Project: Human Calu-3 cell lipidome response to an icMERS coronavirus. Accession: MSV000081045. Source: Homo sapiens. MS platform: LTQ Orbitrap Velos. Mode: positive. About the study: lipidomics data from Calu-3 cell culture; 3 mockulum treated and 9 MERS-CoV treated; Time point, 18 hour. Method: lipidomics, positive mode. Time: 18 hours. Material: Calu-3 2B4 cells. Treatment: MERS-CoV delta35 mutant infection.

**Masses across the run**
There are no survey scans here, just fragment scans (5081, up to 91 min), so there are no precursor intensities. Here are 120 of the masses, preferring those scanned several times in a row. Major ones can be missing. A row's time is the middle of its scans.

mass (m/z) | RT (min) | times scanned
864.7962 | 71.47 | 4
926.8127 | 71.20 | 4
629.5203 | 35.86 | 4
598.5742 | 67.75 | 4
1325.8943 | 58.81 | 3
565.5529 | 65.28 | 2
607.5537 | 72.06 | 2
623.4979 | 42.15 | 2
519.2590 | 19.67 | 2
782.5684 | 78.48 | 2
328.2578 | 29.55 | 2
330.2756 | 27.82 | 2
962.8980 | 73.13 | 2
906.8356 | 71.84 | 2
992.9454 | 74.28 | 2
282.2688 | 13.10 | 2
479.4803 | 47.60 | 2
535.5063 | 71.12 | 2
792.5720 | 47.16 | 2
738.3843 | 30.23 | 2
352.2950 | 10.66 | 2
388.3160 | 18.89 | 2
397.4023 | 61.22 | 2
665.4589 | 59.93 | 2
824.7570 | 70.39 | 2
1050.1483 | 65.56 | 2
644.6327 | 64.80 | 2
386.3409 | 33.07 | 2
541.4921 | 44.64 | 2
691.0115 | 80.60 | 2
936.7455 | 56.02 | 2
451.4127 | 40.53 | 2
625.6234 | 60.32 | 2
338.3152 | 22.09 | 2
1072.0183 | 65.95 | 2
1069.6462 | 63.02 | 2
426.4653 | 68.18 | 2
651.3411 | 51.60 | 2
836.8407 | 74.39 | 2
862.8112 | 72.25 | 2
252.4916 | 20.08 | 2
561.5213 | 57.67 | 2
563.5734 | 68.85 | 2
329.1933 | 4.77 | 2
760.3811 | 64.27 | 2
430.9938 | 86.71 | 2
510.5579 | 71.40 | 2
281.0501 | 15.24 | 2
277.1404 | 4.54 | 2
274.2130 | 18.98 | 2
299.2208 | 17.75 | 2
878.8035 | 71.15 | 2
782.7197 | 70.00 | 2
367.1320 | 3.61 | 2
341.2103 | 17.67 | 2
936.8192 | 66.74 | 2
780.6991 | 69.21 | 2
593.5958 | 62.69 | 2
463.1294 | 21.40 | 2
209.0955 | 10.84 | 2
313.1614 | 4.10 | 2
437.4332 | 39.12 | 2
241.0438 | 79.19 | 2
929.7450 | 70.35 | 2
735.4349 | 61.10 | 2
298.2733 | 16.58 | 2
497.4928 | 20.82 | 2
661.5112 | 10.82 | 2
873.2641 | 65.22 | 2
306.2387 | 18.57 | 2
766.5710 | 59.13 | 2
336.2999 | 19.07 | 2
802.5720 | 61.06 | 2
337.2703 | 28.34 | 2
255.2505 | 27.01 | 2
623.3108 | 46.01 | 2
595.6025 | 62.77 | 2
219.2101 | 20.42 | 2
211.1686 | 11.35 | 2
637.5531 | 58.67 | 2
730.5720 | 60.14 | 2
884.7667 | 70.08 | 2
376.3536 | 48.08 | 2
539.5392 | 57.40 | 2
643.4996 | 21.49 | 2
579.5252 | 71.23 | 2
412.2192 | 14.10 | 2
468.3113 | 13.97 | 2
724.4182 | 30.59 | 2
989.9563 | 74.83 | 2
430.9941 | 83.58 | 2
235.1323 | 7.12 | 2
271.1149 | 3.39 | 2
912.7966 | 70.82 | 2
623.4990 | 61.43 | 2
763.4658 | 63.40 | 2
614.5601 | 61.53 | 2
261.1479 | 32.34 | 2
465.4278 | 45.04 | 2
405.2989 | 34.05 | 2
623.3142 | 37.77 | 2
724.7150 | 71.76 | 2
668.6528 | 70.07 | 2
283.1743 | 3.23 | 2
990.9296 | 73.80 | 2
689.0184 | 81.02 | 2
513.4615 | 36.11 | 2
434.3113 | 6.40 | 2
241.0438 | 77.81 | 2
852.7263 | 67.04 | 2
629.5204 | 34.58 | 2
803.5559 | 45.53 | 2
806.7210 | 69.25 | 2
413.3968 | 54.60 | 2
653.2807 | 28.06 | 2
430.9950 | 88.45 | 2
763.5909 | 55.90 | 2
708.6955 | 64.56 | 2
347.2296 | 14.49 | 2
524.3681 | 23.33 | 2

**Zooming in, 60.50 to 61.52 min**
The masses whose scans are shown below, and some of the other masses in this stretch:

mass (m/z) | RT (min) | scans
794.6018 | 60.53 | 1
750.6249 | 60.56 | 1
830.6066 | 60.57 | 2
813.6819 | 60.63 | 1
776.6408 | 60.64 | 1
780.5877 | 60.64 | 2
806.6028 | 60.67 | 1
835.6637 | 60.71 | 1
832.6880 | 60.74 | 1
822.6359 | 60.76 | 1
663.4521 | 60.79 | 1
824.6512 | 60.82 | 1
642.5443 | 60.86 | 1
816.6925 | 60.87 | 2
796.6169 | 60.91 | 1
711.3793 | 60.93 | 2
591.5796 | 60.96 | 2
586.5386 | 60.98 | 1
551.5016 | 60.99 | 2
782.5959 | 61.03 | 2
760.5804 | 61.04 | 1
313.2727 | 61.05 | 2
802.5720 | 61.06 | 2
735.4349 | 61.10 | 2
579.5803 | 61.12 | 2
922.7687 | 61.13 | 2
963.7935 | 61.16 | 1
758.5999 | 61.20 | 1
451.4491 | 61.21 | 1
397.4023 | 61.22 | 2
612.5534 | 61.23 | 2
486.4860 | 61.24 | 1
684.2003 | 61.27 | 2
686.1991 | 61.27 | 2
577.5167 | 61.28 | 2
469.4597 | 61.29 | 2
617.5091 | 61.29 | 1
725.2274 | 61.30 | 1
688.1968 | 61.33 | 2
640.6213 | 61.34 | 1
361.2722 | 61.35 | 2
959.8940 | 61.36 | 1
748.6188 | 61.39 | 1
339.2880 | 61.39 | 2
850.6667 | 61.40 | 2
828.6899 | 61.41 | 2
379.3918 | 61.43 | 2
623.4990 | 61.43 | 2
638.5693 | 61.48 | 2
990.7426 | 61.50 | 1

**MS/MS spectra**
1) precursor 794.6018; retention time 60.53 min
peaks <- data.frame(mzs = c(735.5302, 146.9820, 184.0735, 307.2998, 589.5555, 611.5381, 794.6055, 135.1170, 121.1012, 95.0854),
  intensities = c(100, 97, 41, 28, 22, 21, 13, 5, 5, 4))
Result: A weak lead: PC O-36:2, C44H86NO7P, [M+Na]+.
Annotated peaks:
- m/z 794.6055 precursor
- m/z 735.5302 C41H77NaO7P+ loss of C3H9N
- m/z 307.2998 C21H39O+
- m/z 146.9820 C2H5NaO4P+
- m/z 135.1170 C10H15+
- m/z 121.1012 C9H13+
- m/z 95.0854 C7H11+

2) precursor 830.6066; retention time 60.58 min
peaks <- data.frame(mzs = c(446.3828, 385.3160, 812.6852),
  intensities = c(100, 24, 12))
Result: Composition C49H85NO7P+; not identified further. This scan alone may not settle the call.

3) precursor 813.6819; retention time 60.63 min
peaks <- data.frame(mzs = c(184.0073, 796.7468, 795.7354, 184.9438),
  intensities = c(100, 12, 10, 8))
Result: Probably SM 42:2;O2, C47H93N2O6P, as [M+H]+. This scan alone may not settle the call.

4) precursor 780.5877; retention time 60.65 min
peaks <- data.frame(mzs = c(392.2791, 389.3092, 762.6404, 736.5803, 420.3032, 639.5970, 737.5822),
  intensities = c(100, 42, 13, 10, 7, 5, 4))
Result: Ion formula probably C45H83NO7P+. Class: Glycerophospholipids.
Annotated peaks:
- m/z 392.2791 C23H38NO4+
- m/z 389.3092 C28H39N+•

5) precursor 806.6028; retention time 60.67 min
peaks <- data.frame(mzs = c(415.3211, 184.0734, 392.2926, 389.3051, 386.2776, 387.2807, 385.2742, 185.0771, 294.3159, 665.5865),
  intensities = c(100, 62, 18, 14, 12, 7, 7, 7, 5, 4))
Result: Ion formula probably C47H85NO7P+.
Annotated peaks:
- m/z 665.5865 C45H77O3+
- m/z 415.3211 C27H43O3+
- m/z 392.2926 C20H43NO4P+
- m/z 389.3051 C25H41O3+
- m/z 385.2742 C25H37O3+
- m/z 294.3159 C20H40N+
- m/z 184.0734 C5H15NO4P+

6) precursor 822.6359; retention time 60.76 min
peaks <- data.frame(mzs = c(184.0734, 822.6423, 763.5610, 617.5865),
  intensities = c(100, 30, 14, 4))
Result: Likely formula C48H88NO7P ([M+H]+, ion C48H89NO7P+). This scan alone may not settle the call.
Annotated peaks:
- m/z 822.6423 precursor
- m/z 763.5610 C45H80O7P+ loss of C3H9N
- m/z 617.5865 C41H77O3+
- m/z 184.0734 C5H15NO4P+

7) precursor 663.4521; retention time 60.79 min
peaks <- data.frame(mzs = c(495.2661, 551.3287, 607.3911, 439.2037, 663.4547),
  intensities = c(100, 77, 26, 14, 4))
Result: [M+H]+ of C42H63O4P; probably Tris(2,4-di-tert-butylphenyl)phosphate, CC(C)(C)c1ccc(OP(=O)(Oc2ccc(C(C)(C)C)cc2C(C)(C)C)Oc2ccc(C(C)(C)C)cc2C(C)(C)C)c(C(C)(C)C)c1 or a near isomer. Class: Organic phosphoric acids and derivatives.
Annotated peaks:
- m/z 663.4547 precursor
- m/z 607.3911 C38H56O4P+ loss of C4H8
- m/z 551.3287 C34H48O4P+
- m/z 495.2661 C30H40O4P+
- m/z 439.2037 C26H32O4P+
Structure candidates for C42H63O4P [M+H]+, most likely first:
- Tris(2,4-di-tert-butylphenyl)phosphate, CC(C)(C)c1ccc(OP(=O)(Oc2ccc(C(C)(C)C)cc2C(C)(C)C)Oc2ccc(C(C)(C)C)cc2C(C)(C)C)c(C(C)(C)C)c1: 40%
- tris(3,5-ditert-butylphenyl) phosphate, CC(C)(C)c1cc(OP(=O)(Oc2cc(C(C)(C)C)cc(C(C)(C)C)c2)Oc2cc(C(C)(C)C)cc(C(C)(C)C)c2)cc(C(C)(C)C)c1: 4%
- something else: 56%

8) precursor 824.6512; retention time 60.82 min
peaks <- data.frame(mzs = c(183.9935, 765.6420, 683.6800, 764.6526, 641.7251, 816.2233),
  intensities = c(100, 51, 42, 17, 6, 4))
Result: Ion formula probably C48H91NO7P+. This scan alone may not settle the call.

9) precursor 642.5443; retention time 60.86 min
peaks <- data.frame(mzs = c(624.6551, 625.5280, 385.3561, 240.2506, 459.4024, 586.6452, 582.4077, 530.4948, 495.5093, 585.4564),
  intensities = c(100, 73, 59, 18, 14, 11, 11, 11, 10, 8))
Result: Ion formula probably C41H72NO4+.

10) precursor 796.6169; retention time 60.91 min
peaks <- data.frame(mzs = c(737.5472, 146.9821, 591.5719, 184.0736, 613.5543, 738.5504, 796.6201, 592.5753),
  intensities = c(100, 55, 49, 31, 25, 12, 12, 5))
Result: Ion formula probably C44H88NNaO7P+.
Annotated peaks:
- m/z 796.6201 precursor
- m/z 737.5472 C41H79NaO7P+ loss of C3H9N
- m/z 591.5719 C39H75O3+
- m/z 146.9821 C2H5NaO4P+

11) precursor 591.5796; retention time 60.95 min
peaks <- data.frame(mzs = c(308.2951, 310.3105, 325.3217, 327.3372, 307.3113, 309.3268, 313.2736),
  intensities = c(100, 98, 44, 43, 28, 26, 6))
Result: Tentatively N-[2-[[(Z)-octadec-9-enoyl]amino]ethyl]octadecanamide, CCCCCCCCC=CCCCCCCCC(=O)NCCNC(=O)CCCCCCCCCCCCCCCCC or a related isomer (C38H74N2O2, [M+H]+).
Annotated peaks:
- m/z 327.3372 C20H43N2O+
- m/z 325.3217 C20H41N2O+
- m/z 310.3105 C20H40NO+
- m/z 309.3268 C20H41N2+
- m/z 308.2951 C20H38NO+
- m/z 307.3113 C20H39N2+

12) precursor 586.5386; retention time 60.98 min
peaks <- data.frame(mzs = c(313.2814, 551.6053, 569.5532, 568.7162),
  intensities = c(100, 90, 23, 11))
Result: Composition C35H72NO5+; not identified further. This scan alone may not settle the call. Much of the strong signal is not assigned to this ion.

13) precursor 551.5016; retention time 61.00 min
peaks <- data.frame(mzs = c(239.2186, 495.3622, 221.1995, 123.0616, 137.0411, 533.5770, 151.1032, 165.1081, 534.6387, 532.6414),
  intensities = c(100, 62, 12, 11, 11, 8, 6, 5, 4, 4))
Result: Composition C35H67O4+; not identified further. This scan alone may not settle the call. Much of the strong signal is not assigned to this ion.

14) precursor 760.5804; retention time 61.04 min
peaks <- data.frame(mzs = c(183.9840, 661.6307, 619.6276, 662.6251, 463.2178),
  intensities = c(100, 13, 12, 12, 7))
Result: Ion formula probably C42H83NO8P+. This scan alone may not settle the call. Much of the strong signal is not assigned to this ion.

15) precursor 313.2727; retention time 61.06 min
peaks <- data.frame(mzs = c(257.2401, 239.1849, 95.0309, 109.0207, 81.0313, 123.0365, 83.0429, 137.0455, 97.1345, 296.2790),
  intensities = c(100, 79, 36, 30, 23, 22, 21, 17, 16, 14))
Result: Ion formula probably C19H37O3+. This scan alone may not settle the call. Much of the strong signal is not assigned to this ion.

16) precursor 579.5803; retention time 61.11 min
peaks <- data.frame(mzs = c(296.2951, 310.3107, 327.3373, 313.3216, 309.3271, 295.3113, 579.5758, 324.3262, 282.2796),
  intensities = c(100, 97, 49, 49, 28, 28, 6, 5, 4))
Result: [M+H]+ of C37H74N2O2; probably N-[2-(heptadecanoylamino)ethyl]octadecanamide, CCCCCCCCCCCCCCCCCC(=O)NCCNC(=O)CCCCCCCCCCCCCCCC or a near isomer.
Annotated peaks:
- m/z 579.5758 precursor
- m/z 327.3373 C20H43N2O+
- m/z 324.3262 C21H42NO+
- m/z 313.3216 C19H41N2O+
- m/z 310.3107 C20H40NO+
- m/z 309.3271 C20H41N2+
- m/z 296.2951 C19H38NO+
- m/z 295.3113 C19H39N2+
- m/z 282.2796 C18H36NO+

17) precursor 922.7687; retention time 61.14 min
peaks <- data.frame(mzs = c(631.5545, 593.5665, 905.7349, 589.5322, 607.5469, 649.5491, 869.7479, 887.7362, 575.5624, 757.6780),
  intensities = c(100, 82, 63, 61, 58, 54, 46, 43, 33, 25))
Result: Composition C55H104NO9+; not identified further. This scan alone may not settle the call.

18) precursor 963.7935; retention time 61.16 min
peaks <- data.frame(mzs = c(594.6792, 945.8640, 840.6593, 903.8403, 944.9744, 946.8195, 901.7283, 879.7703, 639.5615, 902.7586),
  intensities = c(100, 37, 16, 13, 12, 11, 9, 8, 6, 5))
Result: Ion formula probably C57H107N2O9+. Another ion of the same compound would help confirm this.

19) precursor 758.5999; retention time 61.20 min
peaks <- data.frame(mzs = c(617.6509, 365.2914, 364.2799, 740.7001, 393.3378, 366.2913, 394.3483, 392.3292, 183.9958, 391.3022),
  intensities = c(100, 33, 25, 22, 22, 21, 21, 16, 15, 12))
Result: Ion formula probably C43H85NO7P+. This scan alone may not settle the call.

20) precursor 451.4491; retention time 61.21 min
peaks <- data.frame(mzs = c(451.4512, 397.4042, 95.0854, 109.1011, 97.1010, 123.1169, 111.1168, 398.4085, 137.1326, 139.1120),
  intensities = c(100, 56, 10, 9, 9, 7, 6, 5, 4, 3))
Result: Ion formula probably C30H59O2+. Another ion of the same compound would help confirm this.
Annotated peaks:
- m/z 451.4512 precursor
- m/z 397.4042 C26H53O2+ loss of C4H6
- m/z 139.1120 C9H15O+
- m/z 137.1326 C10H17+
- m/z 123.1169 C9H15+
- m/z 111.1168 C8H15+
- m/z 109.1011 C8H13+
- m/z 97.1010 C7H13+
- m/z 95.0854 C7H11+

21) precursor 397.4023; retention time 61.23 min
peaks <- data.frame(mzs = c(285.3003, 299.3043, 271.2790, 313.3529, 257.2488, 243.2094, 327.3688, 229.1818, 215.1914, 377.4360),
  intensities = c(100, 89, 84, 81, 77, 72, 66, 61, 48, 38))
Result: Ion formula probably C26H53O2+. Much of the strong signal is not assigned to this ion.

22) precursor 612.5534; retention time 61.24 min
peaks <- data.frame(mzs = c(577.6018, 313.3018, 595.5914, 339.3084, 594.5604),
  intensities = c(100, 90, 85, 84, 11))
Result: Composition C37H74NO5+; not identified further. This scan alone may not settle the call. Much of the strong signal is not assigned to this ion.

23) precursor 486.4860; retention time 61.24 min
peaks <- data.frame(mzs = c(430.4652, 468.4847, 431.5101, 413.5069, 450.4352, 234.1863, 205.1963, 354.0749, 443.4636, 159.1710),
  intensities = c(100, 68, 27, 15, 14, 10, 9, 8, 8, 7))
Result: Ion formula probably C30H64NO3+.

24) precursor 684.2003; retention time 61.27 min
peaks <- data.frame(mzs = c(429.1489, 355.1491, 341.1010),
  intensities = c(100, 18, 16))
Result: Reads as siloxane background ion. This scan alone may not settle the call.

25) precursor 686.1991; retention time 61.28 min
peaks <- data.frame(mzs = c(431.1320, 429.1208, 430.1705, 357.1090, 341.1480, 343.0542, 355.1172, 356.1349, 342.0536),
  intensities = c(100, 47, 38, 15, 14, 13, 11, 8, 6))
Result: Reads as siloxane background ion. This scan alone may not settle the call.

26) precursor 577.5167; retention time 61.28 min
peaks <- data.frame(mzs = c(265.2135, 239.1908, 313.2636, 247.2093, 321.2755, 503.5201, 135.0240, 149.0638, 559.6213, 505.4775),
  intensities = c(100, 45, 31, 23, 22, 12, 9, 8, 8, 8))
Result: Ion formula probably C37H69O4+. This scan alone may not settle the call. Much of the strong signal is not assigned to this ion.

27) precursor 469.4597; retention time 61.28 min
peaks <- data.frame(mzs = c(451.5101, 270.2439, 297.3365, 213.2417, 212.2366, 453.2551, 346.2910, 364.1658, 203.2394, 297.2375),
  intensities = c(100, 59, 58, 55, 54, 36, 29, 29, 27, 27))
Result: Ion formula probably C30H61O3+. This scan alone may not settle the call.

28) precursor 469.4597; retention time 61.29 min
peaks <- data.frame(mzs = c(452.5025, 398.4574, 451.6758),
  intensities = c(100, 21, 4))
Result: Ion formula probably C30H61O3+. This scan alone may not settle the call. Much of the strong signal is not assigned to this ion.

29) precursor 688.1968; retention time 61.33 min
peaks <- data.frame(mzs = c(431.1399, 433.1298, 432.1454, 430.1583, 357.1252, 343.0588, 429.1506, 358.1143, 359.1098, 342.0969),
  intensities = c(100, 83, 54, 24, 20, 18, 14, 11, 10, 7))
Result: Ranked ion formulas (unconfirmed): C34H35NNaO13+ 0.15.

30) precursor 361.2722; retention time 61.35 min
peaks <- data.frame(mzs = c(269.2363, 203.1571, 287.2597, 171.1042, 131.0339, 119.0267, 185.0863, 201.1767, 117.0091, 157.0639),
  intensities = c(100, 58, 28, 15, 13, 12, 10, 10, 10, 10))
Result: Ion formula probably C23H37O3+. Much of the strong signal is not assigned to this ion.

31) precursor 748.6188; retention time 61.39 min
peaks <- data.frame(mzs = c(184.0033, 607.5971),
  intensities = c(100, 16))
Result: Ion formula probably C42H87NO7P+.

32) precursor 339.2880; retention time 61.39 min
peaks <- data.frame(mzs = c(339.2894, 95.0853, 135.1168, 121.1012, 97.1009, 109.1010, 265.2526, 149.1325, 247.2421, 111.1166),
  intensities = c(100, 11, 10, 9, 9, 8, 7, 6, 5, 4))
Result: Likely formula C21H40O4 ([M+H-H2O]+, ion C21H39O3+).
Annotated peaks:
- m/z 339.2894 precursor
- m/z 265.2526 C18H33O+ loss of C3H6O2
- m/z 247.2421 C18H31+ loss of C3H8O3
- m/z 149.1325 C11H17+
- m/z 135.1168 C10H15+
- m/z 121.1012 C9H13+
- m/z 111.1166 C8H15+
- m/z 109.1010 C8H13+
- m/z 97.1009 C7H13+
- m/z 95.0853 C7H11+

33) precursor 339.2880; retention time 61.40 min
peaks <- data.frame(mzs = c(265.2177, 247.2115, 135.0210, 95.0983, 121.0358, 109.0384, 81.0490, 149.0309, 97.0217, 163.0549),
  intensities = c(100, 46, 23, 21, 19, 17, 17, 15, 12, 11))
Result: Ion formula probably C21H39O3+. Much of the strong signal is not assigned to this ion.

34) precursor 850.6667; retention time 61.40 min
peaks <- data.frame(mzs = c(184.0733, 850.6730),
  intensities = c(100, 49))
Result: Likely formula C50H92NO7P ([M+H]+, ion C50H93NO7P+).
Annotated peaks:
- m/z 850.6730 precursor
- m/z 184.0733 C5H15NO4P+

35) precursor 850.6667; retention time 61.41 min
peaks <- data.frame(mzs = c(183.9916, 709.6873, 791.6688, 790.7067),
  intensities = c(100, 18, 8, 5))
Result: Ion formula probably C50H93NO7P+. This scan alone may not settle the call.
Annotated peaks:
- m/z 791.6688 C49H92O5P+ loss of CHNO2
- m/z 709.6873 C49H89O2+
- m/z 183.9916 C7H5O4P+•

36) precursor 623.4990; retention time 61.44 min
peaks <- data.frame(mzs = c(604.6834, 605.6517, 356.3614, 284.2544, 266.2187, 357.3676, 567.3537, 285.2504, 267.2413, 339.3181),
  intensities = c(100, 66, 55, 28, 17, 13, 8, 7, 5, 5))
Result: Ion formula probably C39H68NaO4+. Another ion of the same compound would help confirm this.

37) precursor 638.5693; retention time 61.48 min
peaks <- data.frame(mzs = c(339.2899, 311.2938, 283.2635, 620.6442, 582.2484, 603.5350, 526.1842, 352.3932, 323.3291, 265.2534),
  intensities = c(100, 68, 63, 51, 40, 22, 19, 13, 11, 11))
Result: diacylglycerol; DG 18:1_18:1; C39H72O5; [M+NH4]+.
Annotated peaks:
- m/z 603.5350 C39H71O4+ loss of H2O + NH3
- m/z 352.3932 C24H50N+
- m/z 339.2899 C21H39O3+
- m/z 311.2938 C20H39O2+
- m/z 283.2635 C18H35O2+
- m/z 265.2534 C18H33O+

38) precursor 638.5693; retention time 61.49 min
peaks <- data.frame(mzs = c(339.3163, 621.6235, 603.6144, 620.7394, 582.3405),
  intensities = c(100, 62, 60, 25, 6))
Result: Ion formula probably C39H76NO5+. This scan alone may not settle the call. Much of the strong signal is not assigned to this ion.

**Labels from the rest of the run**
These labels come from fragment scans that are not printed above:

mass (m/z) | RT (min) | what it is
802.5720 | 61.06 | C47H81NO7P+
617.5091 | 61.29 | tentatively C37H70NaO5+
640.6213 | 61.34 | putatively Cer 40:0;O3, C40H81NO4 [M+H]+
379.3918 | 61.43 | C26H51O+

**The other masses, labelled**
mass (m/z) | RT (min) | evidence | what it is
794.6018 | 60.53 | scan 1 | tentatively PC O-36:2, C44H86NO7P [M+Na]+
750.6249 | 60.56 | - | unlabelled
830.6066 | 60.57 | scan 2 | probably C49H85NO7P+
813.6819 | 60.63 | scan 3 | likely SM 42:2;O2, C47H93N2O6P [M+H]+
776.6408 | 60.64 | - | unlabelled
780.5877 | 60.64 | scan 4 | tentatively C45H83NO7P+
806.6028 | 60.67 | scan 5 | tentatively C47H85NO7P+
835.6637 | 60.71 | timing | probably [M+Na]+ of the molecule that gives 813.6819 (likely SM 42:2;O2)
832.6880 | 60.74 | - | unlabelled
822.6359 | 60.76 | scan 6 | probably C48H88NO7P [M+H]+
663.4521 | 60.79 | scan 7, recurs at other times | likely Tris(2,4-di-tert-butylphenyl)phosphate or an isomer, C42H63O4P [M+H]+, usually a lab contaminant (perhaps background, or a peak's tail)
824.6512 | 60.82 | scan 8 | tentatively C48H91NO7P+
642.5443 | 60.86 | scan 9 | tentatively C41H72NO4+
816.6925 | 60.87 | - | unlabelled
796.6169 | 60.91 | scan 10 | tentatively C44H88NNaO7P+
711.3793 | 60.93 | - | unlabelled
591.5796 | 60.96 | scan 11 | tentatively N-[2-[[(Z)-octadec-9-enoyl]amino]ethyl]octadecanamide or an isomer, C38H74N2O2 [M+H]+, usually a lab contaminant
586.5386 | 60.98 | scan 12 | probably C35H72NO5+ (the spectrum may be mixed)
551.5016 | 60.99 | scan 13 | probably C35H67O4+ (the spectrum may be mixed)
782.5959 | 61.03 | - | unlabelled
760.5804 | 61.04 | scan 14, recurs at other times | tentatively C42H83NO8P+ (the spectrum may be mixed) (perhaps background, or a peak's tail)
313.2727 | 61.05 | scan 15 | tentatively C19H37O3+ (the spectrum may be mixed)
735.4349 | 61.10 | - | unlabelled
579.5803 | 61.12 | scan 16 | likely N-[2-(heptadecanoylamino)ethyl]octadecanamide or an isomer, C37H74N2O2 [M+H]+, usually a lab contaminant
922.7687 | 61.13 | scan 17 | probably C55H104NO9+
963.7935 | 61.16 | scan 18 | tentatively C57H107N2O9+
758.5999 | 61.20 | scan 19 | tentatively C43H85NO7P+
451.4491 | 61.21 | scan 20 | tentatively C30H59O2+
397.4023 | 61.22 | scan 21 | tentatively C26H53O2+ (the spectrum may be mixed)
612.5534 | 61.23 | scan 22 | probably C37H74NO5+ (the spectrum may be mixed)
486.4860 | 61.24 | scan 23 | tentatively C30H64NO3+
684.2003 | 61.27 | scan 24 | probably a siloxane background ion
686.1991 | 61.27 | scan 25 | probably a siloxane background ion
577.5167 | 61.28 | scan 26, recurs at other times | tentatively C37H69O4+ (the spectrum may be mixed) (perhaps background, or a peak's tail)
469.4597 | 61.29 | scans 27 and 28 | tentatively C30H61O3+
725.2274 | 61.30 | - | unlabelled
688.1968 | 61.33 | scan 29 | unlabelled
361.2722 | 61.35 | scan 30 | tentatively C23H37O3+ (the spectrum may be mixed)
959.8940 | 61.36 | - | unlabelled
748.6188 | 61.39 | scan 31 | tentatively C42H87NO7P+
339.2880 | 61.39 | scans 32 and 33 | probably C21H40O4 [M+H-H2O]+
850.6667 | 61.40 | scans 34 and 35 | probably C50H92NO7P [M+H]+
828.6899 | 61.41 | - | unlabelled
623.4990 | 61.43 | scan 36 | tentatively C39H68NaO4+
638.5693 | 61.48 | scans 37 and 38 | DG 18:1_18:1, C39H72O5 [M+NH4]+
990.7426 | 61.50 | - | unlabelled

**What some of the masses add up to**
- At 60.63 min, 2 masses probably come from one molecule, likely SM 42:2;O2 (C47H93N2O6P): 813.6819 [M+H]+ and 835.6637 [M+Na]+.